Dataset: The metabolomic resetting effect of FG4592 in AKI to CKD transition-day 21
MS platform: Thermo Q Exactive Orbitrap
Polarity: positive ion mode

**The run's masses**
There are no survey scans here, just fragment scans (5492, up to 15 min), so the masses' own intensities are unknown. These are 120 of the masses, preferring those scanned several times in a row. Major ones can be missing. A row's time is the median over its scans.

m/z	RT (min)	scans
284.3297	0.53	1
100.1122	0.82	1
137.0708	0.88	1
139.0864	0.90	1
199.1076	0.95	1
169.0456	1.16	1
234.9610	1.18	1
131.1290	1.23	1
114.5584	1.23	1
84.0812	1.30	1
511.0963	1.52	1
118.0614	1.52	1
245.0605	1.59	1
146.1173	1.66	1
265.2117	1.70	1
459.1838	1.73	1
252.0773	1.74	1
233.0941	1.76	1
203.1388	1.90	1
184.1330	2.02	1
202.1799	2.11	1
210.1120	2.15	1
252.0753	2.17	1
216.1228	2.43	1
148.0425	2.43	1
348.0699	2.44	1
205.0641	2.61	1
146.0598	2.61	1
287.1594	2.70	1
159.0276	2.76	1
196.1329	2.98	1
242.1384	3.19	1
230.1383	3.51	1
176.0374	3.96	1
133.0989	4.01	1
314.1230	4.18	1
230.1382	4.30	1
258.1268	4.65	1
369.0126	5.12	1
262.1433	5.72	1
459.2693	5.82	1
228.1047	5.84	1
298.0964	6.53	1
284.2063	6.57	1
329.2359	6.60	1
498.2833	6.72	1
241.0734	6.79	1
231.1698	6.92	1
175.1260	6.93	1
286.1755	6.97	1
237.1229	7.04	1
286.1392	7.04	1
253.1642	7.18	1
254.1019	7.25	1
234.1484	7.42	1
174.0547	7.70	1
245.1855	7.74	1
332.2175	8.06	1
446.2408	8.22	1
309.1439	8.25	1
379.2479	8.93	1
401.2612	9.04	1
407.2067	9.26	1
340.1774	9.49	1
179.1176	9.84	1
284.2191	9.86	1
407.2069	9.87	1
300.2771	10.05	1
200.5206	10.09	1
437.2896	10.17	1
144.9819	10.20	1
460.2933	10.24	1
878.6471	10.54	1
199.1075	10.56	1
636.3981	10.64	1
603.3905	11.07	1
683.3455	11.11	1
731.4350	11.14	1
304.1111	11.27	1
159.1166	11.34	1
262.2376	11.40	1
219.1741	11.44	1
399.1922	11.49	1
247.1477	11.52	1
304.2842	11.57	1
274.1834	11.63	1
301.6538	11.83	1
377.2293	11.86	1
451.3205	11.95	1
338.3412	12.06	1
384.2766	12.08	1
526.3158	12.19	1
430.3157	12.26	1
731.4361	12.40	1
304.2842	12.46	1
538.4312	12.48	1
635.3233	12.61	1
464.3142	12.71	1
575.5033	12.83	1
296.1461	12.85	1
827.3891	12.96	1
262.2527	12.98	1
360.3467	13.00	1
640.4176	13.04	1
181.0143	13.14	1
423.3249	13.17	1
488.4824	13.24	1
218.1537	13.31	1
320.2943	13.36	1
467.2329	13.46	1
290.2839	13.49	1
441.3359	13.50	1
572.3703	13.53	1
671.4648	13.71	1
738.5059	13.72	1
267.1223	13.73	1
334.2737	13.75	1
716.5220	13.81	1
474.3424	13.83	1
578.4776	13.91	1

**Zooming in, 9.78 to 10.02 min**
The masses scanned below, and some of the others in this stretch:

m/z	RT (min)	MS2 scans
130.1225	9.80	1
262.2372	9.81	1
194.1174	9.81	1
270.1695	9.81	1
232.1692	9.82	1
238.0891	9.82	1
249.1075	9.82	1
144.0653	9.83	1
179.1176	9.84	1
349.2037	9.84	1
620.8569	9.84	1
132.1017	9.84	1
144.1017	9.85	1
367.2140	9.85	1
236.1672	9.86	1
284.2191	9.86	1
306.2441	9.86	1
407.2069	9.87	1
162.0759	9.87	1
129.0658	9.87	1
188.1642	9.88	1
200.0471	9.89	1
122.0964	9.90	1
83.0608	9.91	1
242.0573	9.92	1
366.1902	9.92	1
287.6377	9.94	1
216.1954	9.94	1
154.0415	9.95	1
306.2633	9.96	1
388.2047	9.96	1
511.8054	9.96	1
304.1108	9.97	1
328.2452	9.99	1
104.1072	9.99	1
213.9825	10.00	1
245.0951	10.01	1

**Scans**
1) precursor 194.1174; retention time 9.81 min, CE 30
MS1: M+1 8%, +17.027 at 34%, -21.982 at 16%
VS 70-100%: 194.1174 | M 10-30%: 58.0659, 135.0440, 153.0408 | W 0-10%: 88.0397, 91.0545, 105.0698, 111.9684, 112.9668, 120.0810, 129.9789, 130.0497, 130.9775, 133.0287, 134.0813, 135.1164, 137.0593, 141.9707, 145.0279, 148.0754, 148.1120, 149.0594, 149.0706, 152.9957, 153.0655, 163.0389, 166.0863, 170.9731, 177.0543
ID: Composition C11H16NO2+; not identified further.
Peak formulas, by exact mass:
  58.0659 = C3H8N+
  88.0397 = C3H6NO2+
  91.0545 = C7H7+
  105.0698 = C8H9+ (C3H7NO2 lost)
  120.0810 = C8H10N+ (C3H6O2 lost)
  135.0440 = C8H7O2+ (C3H9N lost)
  135.1164 = C10H15+ (CHNO2 lost)
  137.0593 = C8H9O2+ (C3H7N lost)
  148.0754 = C9H10NO+ (C2H6O lost)
  148.1120 = C10H14N+ (CH2O2 lost)
  149.0594 = C9H9O2+ (C2H7N lost)
  166.0863 = C9H12NO2+ (C2H4 lost)
  194.1174 = C11H16NO2+ (precursor)

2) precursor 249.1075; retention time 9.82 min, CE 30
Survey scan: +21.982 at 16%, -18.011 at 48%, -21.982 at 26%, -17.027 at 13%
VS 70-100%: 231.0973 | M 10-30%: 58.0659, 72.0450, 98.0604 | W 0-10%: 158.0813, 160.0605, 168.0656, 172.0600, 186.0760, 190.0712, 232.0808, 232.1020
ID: Ion C9H17N2O6+, likely [M+H]+ of C9H16N2O6; structure open.
Peak formulas, by exact mass:
  58.0659 = C3H8N+
  72.0450 = C3H6NO+
  98.0604 = C5H8NO+
  158.0813 = C7H12NO3+ (C2H5NO3 lost)
  160.0605 = C6H10NO4+ (C3H7NO2 lost)
  168.0656 = C8H10NO3+
  172.0600 = C7H10NO4+ (C2H7NO2 lost)
  186.0760 = C8H12NO4+ (CH5NO2 lost)
  190.0712 = C7H12NO5+ (C2H5NO lost)
  231.0973 = C9H15N2O5+ (H2O lost)

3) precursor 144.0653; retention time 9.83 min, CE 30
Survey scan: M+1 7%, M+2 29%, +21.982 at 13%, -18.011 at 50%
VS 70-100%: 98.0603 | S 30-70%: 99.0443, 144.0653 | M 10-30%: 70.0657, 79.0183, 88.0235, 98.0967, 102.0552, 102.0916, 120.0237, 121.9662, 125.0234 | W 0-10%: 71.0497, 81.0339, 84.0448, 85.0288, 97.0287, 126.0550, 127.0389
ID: Composition C6H10NO3+; not identified further.
Peak formulas, by exact mass:
  70.0657 = C4H8N+ (C2H2O3 lost)
  71.0497 = C4H7O+ (C2H3NO2 lost)
  79.0183 = C5H3O+
  81.0339 = C5H5O+ (CH5NO2 lost)
  84.0448 = C4H6NO+ (C2H4O2 lost)
  85.0288 = C4H5O2+ (C2H5NO lost)
  97.0287 = C5H5O2+ (CH5NO lost)
  98.0603 = C5H8NO+ (CH2O2 lost)
  99.0443 = C5H7O2+ (CH3NO lost)
  102.0552 = C4H8NO2+ (C2H2O lost)
  126.0550 = C6H8NO2+ (H2O lost)
  127.0389 = C6H7O3+ (NH3 lost)
  144.0653 = C6H10NO3+ (precursor)

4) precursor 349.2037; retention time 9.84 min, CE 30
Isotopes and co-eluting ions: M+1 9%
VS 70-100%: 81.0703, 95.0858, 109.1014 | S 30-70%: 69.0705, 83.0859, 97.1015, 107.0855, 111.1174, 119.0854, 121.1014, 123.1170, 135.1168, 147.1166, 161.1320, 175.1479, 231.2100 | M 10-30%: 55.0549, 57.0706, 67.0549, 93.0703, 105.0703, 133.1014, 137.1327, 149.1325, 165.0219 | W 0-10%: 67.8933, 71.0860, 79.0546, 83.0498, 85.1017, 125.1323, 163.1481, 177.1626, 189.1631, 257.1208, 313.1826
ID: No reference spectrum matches. Ranked ion formulas (unconfirmed): C20H30ClN2O+, score 0.16. Fragments with one fitting formula: 163.1481 C12H19+, 149.1325 C11H17+, 137.1327 C10H17+, 135.1168 C10H15+, 133.1014 C10H13+, 125.1323 C9H17+, 123.1170 C9H15+, 121.1014 C9H13+, 119.0854 C9H11+, 111.1174 C8H15+, 109.1014 C8H13+, 107.0855 C8H11+, 105.0703 C8H9+, 97.1015 C7H13+, 95.0858 C7H11+, 93.0703 C7H9+, 85.1017 C6H13+, 83.0859 C6H11+, 83.0498 C5H7O+, 81.0703 C6H9+, 79.0546 C6H7+, 71.0860 C5H11+, 69.0705 C5H9+, 67.0549 C5H7+, 57.0706 C4H9+, 55.0549 C4H7+.

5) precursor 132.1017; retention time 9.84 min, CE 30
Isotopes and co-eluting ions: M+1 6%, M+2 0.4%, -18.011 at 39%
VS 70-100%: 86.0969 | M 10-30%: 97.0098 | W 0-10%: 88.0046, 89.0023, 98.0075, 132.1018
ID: Ion C6H14NO2+, likely [M+H]+ of C6H13NO2; structure open. Class: Carboxylic acids and derivatives.
Peak formulas, by exact mass:
  86.0969 = C5H12N+ (CH2O2 lost)
  132.1018 = C6H14NO2+ (precursor)
Ranked candidates for C6H13NO2 [M+H]+:
  Leucine, CC(C)CC(N)C(=O)O 0.13
  Isoleucine, CCC(C)C(N)C(=O)O 0.06
  Norleucine, CCCCC(N)C(=O)O 0.04
  none of these 0.77

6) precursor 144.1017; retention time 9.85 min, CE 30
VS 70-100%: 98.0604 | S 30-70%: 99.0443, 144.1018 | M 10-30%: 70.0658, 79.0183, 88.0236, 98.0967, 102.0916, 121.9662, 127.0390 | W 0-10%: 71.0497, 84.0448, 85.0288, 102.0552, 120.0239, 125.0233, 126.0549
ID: Composition C7H14NO2+; not identified further.
Peak formulas, by exact mass:
  70.0658 = C4H8N+ (C3H6O2 lost)
  71.0497 = C4H7O+ (C3H7NO lost)
  79.0183 = C5H3O+
  84.0448 = C4H6NO+ (C3H8O lost)
  85.0288 = C4H5O2+ (C3H9N lost)
  98.0604 = C5H8NO+ (C2H6O lost)
  98.0967 = C6H12N+ (CH2O2 lost)
  99.0443 = C5H7O2+ (C2H7N lost)
  102.0552 = C4H8NO2+ (C3H6 lost)
  102.0916 = C5H12NO+ (C2H2O lost)
  144.1018 = C7H14NO2+ (precursor)

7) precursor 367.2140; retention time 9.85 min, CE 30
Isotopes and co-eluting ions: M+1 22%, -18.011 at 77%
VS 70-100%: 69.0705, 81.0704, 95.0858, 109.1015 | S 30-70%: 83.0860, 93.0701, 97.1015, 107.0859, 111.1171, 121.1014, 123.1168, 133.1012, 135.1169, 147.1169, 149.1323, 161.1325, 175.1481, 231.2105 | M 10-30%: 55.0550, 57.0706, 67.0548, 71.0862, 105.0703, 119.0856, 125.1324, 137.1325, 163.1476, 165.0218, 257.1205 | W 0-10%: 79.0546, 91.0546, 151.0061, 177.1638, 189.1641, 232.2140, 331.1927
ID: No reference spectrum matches. Ranked ion formulas (unconfirmed): C20H32ClN2O2+, score 0.17; C17H35O6S+, score 0.16. Fragments with one fitting formula: 161.1325 C12H17+, 149.1323 C11H17+, 147.1169 C11H15+, 137.1325 C10H17+, 135.1169 C10H15+, 133.1012 C10H13+, 125.1324 C9H17+, 123.1168 C9H15+, 121.1014 C9H13+, 119.0856 C9H11+, 111.1171 C8H15+, 109.1015 C8H13+, 107.0859 C8H11+, 105.0703 C8H9+, 97.1015 C7H13+, 95.0858 C7H11+, 93.0701 C7H9+, 91.0546 C7H7+, 83.0860 C6H11+, 81.0704 C6H9+, 79.0546 C6H7+, 71.0862 C5H11+, 69.0705 C5H9+, 67.0548 C5H7+.

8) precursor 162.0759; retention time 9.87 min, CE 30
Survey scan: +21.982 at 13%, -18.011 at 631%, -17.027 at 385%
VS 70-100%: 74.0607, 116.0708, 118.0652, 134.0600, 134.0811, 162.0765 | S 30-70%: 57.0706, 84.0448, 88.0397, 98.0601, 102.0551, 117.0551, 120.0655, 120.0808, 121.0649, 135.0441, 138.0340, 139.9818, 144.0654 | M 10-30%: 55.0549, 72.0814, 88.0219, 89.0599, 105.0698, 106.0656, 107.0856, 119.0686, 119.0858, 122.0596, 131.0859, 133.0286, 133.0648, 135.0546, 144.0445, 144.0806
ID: Ion C6H12NO4+, likely [M+H]+ of C6H11NO4; structure open.
Peak formulas, by exact mass:
  55.0549 = C4H7+
  57.0706 = C4H9+
  72.0814 = C4H10N+ (C2H2O4 lost)
  74.0607 = C3H8NO+ (C3H4O3 lost)
  84.0448 = C4H6NO+ (C2H6O3 lost)
  88.0397 = C3H6NO2+ (C3H6O2 lost)
  89.0599 = C4H9O2+ (C2H3NO2 lost)
  98.0601 = C5H8NO+ (CH2O2 + H2O lost)
  102.0551 = C4H8NO2+ (C2H4O2 lost)
  116.0708 = C5H10NO2+ (CH2O2 lost)
  117.0551 = C5H9O3+ (CH3NO lost)
  120.0655 = C4H10NO3+ (C2H2O lost)
  134.0811 = C5H12NO3+ (CO lost)
  144.0654 = C6H10NO3+ (H2O lost)
  162.0765 = C6H12NO4+ (precursor)

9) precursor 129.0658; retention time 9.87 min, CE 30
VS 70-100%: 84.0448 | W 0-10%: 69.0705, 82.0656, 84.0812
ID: [M+H-H2O]+ of C5H10N2O3, probably Glutamine, NC(=O)CCC(N)C(=O)O. Class: Carboxylic acids and derivatives. The spectrum may be mixed.
Peak formulas, by exact mass:
  84.0448 = C4H6NO+ (CH3NO lost)
Ranked candidates for C5H10N2O3 [M+H-H2O]+:
  Glutamine, NC(=O)CCC(N)C(=O)O 0.85
  none of these 0.15

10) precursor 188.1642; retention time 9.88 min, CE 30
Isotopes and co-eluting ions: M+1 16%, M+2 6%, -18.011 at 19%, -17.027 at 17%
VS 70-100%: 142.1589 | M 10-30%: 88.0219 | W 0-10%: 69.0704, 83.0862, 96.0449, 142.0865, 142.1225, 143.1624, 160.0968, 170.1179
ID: Ion C10H22NO2+, likely [M+H]+ of C10H21NO2; structure open. Class: Carboxylic acids and derivatives.
Peak formulas, by exact mass:
  69.0704 = C5H9+
  83.0862 = C6H11+
  142.1225 = C8H16NO+ (C2H6O lost)
  142.1589 = C9H20N+ (CH2O2 lost)

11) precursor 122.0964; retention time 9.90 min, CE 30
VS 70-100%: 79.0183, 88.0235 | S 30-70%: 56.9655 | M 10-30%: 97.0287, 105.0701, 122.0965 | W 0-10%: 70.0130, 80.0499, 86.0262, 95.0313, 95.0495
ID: Best ion formula, uncertain: C8H12N+. This spectrum alone may not be enough to confirm it. Some main peaks are unassigned, so the spectrum may be mixed. The spectrum may be mixed.

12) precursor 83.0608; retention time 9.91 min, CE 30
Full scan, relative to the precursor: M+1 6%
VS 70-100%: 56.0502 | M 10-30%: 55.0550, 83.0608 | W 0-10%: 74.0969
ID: Ion C4H7N2+, likely [M+H]+ of C4H6N2; structure open.
Peak formulas, by exact mass:
  56.0502 = C3H6N+ (HCN lost)
  83.0608 = C4H7N2+ (precursor)
Ranked candidates for C4H6N2 [M+H]+:
  Fomepizole, Cc1cn[nH]c1 0.48
  4-methylimidazole, Cc1cnc[nH]1 0.06
  none of these 0.46

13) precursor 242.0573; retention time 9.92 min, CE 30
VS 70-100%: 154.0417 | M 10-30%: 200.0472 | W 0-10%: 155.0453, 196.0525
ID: Ion C11H13ClNO3+, likely [M+H]+ of C11H12ClNO3; structure open. Class: Carboxylic acids and derivatives.
Peak formulas, by exact mass:
  154.0417 = C8H9ClN+ (C3H4O3 lost)
  196.0525 = C10H11ClNO+ (CH2O2 lost)
  200.0472 = C9H11ClNO2+ (C2H2O lost)
Ranked candidates for C11H12ClNO3 [M+H]+:
  N-acetyl-4-chlorophenylalanine, CC(=O)NC(Cc1ccc(Cl)cc1)C(=O)O 0.19
  2-acetamido-3-(3-chlorophenyl)propanoic acid, CC(=O)NC(Cc1cccc(Cl)c1)C(=O)O 0.09
  2-acetamido-3-(2-chlorophenyl)propanoic acid, CC(=O)NC(Cc1ccccc1Cl)C(=O)O 0.07
  none of these 0.65

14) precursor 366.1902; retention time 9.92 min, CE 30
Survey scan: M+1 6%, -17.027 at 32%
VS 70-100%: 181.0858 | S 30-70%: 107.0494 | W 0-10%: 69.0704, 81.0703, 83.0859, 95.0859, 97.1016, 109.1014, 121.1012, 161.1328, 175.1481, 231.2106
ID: [M+NH4]+ of C19H24O6, probably Bisphenol F Bis(2,3-dihydroxypropyl) Ether, OCC(O)COc1ccc(Cc2ccc(OCC(O)CO)cc2)cc1.
Peak formulas, by exact mass:
  69.0704 = C5H9+
  81.0703 = C6H9+
  83.0859 = C6H11+
  95.0859 = C7H11+
  97.1016 = C7H13+
  107.0494 = C7H7O+ hydroxybenzyl
  109.1014 = C8H13+
  121.1012 = C9H13+
  161.1328 = C12H17+
  175.1481 = C13H19+
  181.0858 = C10H13O3+ (*Cc1ccc(OCC(O)CO)cc1)
  231.2106 = C17H27+
Ranked candidates for C19H24O6 [M+NH4]+:
  Bisphenol F Bis(2,3-dihydroxypropyl) Ether, OCC(O)COc1ccc(Cc2ccc(OCC(O)CO)cc2)cc1 0.86
  none of these 0.14

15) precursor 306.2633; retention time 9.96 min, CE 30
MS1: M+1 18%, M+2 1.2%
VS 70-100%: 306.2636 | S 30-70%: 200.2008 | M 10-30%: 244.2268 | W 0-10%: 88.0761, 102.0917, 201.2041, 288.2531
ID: Ion C16H36NO4+, likely [M+H]+ of C16H35NO4; structure open.
Peak formulas, by exact mass:
  88.0761 = C4H10NO+
  102.0917 = C5H12NO+
  200.2008 = C12H26NO+
  244.2268 = C14H30NO2+ (C2H6O2 lost)
  288.2531 = C16H34NO3+ (H2O lost)
  306.2636 = C16H36NO4+ (precursor)

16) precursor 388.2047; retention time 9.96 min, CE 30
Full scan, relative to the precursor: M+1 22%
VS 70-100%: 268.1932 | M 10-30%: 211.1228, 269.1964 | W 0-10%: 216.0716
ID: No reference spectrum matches. Ranked ion formulas (unconfirmed): C21H30N3O2S+, score 0.58. Top candidate: [M+H]+ of C21H29N3O2S.

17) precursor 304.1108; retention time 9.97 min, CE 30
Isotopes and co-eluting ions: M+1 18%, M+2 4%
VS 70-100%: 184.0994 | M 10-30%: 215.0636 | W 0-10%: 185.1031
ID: Formula only (level 4): C15H17N3O2S, [M+H]+.
Peak formulas, by exact mass:
  184.0994 = C12H12N2+•
  215.0636 = C12H11N2S+ (C3H7NO2 lost)

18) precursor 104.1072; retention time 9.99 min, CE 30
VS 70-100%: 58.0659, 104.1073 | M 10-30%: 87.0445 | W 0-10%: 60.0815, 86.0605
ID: Composition C5H14NO+; not identified further.
Peak formulas, by exact mass:
  58.0659 = C3H8N+ (C2H6O lost)
  60.0815 = C3H10N+ (C2H4O lost)
  104.1073 = C5H14NO+ (precursor)

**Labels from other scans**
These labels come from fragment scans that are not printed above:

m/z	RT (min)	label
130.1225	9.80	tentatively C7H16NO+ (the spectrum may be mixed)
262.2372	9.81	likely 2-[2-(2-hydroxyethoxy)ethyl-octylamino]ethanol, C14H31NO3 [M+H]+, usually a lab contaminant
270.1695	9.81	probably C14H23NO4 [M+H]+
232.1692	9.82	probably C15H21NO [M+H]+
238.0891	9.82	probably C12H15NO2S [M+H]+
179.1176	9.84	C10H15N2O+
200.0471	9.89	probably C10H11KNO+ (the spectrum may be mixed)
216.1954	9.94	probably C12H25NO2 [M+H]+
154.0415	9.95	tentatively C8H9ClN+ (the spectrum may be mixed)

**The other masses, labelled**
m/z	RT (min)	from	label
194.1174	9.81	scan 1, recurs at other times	C11H16NO2+ (perhaps background, or a peak's tail)
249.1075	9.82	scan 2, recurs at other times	probably C9H16N2O6 [M+H]+ (perhaps background, or a peak's tail)
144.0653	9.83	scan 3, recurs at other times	C6H10NO3+ (perhaps background, or a peak's tail)
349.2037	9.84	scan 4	unlabelled
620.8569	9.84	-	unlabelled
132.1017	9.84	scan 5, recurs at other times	probably C6H13NO2 [M+H]+ (perhaps background, or a peak's tail)
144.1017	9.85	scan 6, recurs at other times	C7H14NO2+ (perhaps background, or a peak's tail)
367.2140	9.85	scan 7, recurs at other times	unlabelled (perhaps background, or a peak's tail)
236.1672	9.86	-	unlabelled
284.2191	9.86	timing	probably [M+Na]+ of the molecule that gives 262.2372 (C14H31NO3), usually a lab contaminant
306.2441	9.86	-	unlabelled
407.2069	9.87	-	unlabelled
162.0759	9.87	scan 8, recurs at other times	probably C6H11NO4 [M+H]+ (perhaps background, or a peak's tail)
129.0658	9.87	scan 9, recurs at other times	likely Glutamine, C5H10N2O3 [M+H-H2O]+ (the spectrum may be mixed) (perhaps background, or a peak's tail)
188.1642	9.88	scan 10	probably C10H21NO2 [M+H]+
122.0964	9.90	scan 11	tentatively C8H12N+ (the spectrum may be mixed)
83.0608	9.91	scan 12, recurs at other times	probably C4H6N2 [M+H]+ (perhaps background, or a peak's tail)
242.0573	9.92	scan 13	probably C11H12ClNO3 [M+H]+
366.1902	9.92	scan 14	likely Bisphenol F Bis(2,3-dihydroxypropyl) Ether, C19H24O6 [M+NH4]+
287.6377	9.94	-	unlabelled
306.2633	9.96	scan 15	probably C16H35NO4 [M+H]+
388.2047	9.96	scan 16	unlabelled
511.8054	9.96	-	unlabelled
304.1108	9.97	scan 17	probably C15H17N3O2S [M+H]+
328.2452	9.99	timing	probably [M+Na]+ of the molecule that gives 306.2633 (C16H35NO4)
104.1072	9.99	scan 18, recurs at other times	C5H14NO+ (perhaps background, or a peak's tail)
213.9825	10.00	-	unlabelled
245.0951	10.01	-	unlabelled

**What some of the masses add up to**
- At 9.81 min, 2 masses probably come from one molecule, likely 2-[2-(2-hydroxyethoxy)ethyl-octylamino]ethanol (C14H31NO3), usually a lab contaminant: 262.2372 [M+H]+ and 284.2191 [M+Na]+.
- At 9.96 min, 2 masses probably come from one molecule, C16H35NO4: 306.2633 [M+H]+ and 328.2452 [M+Na]+.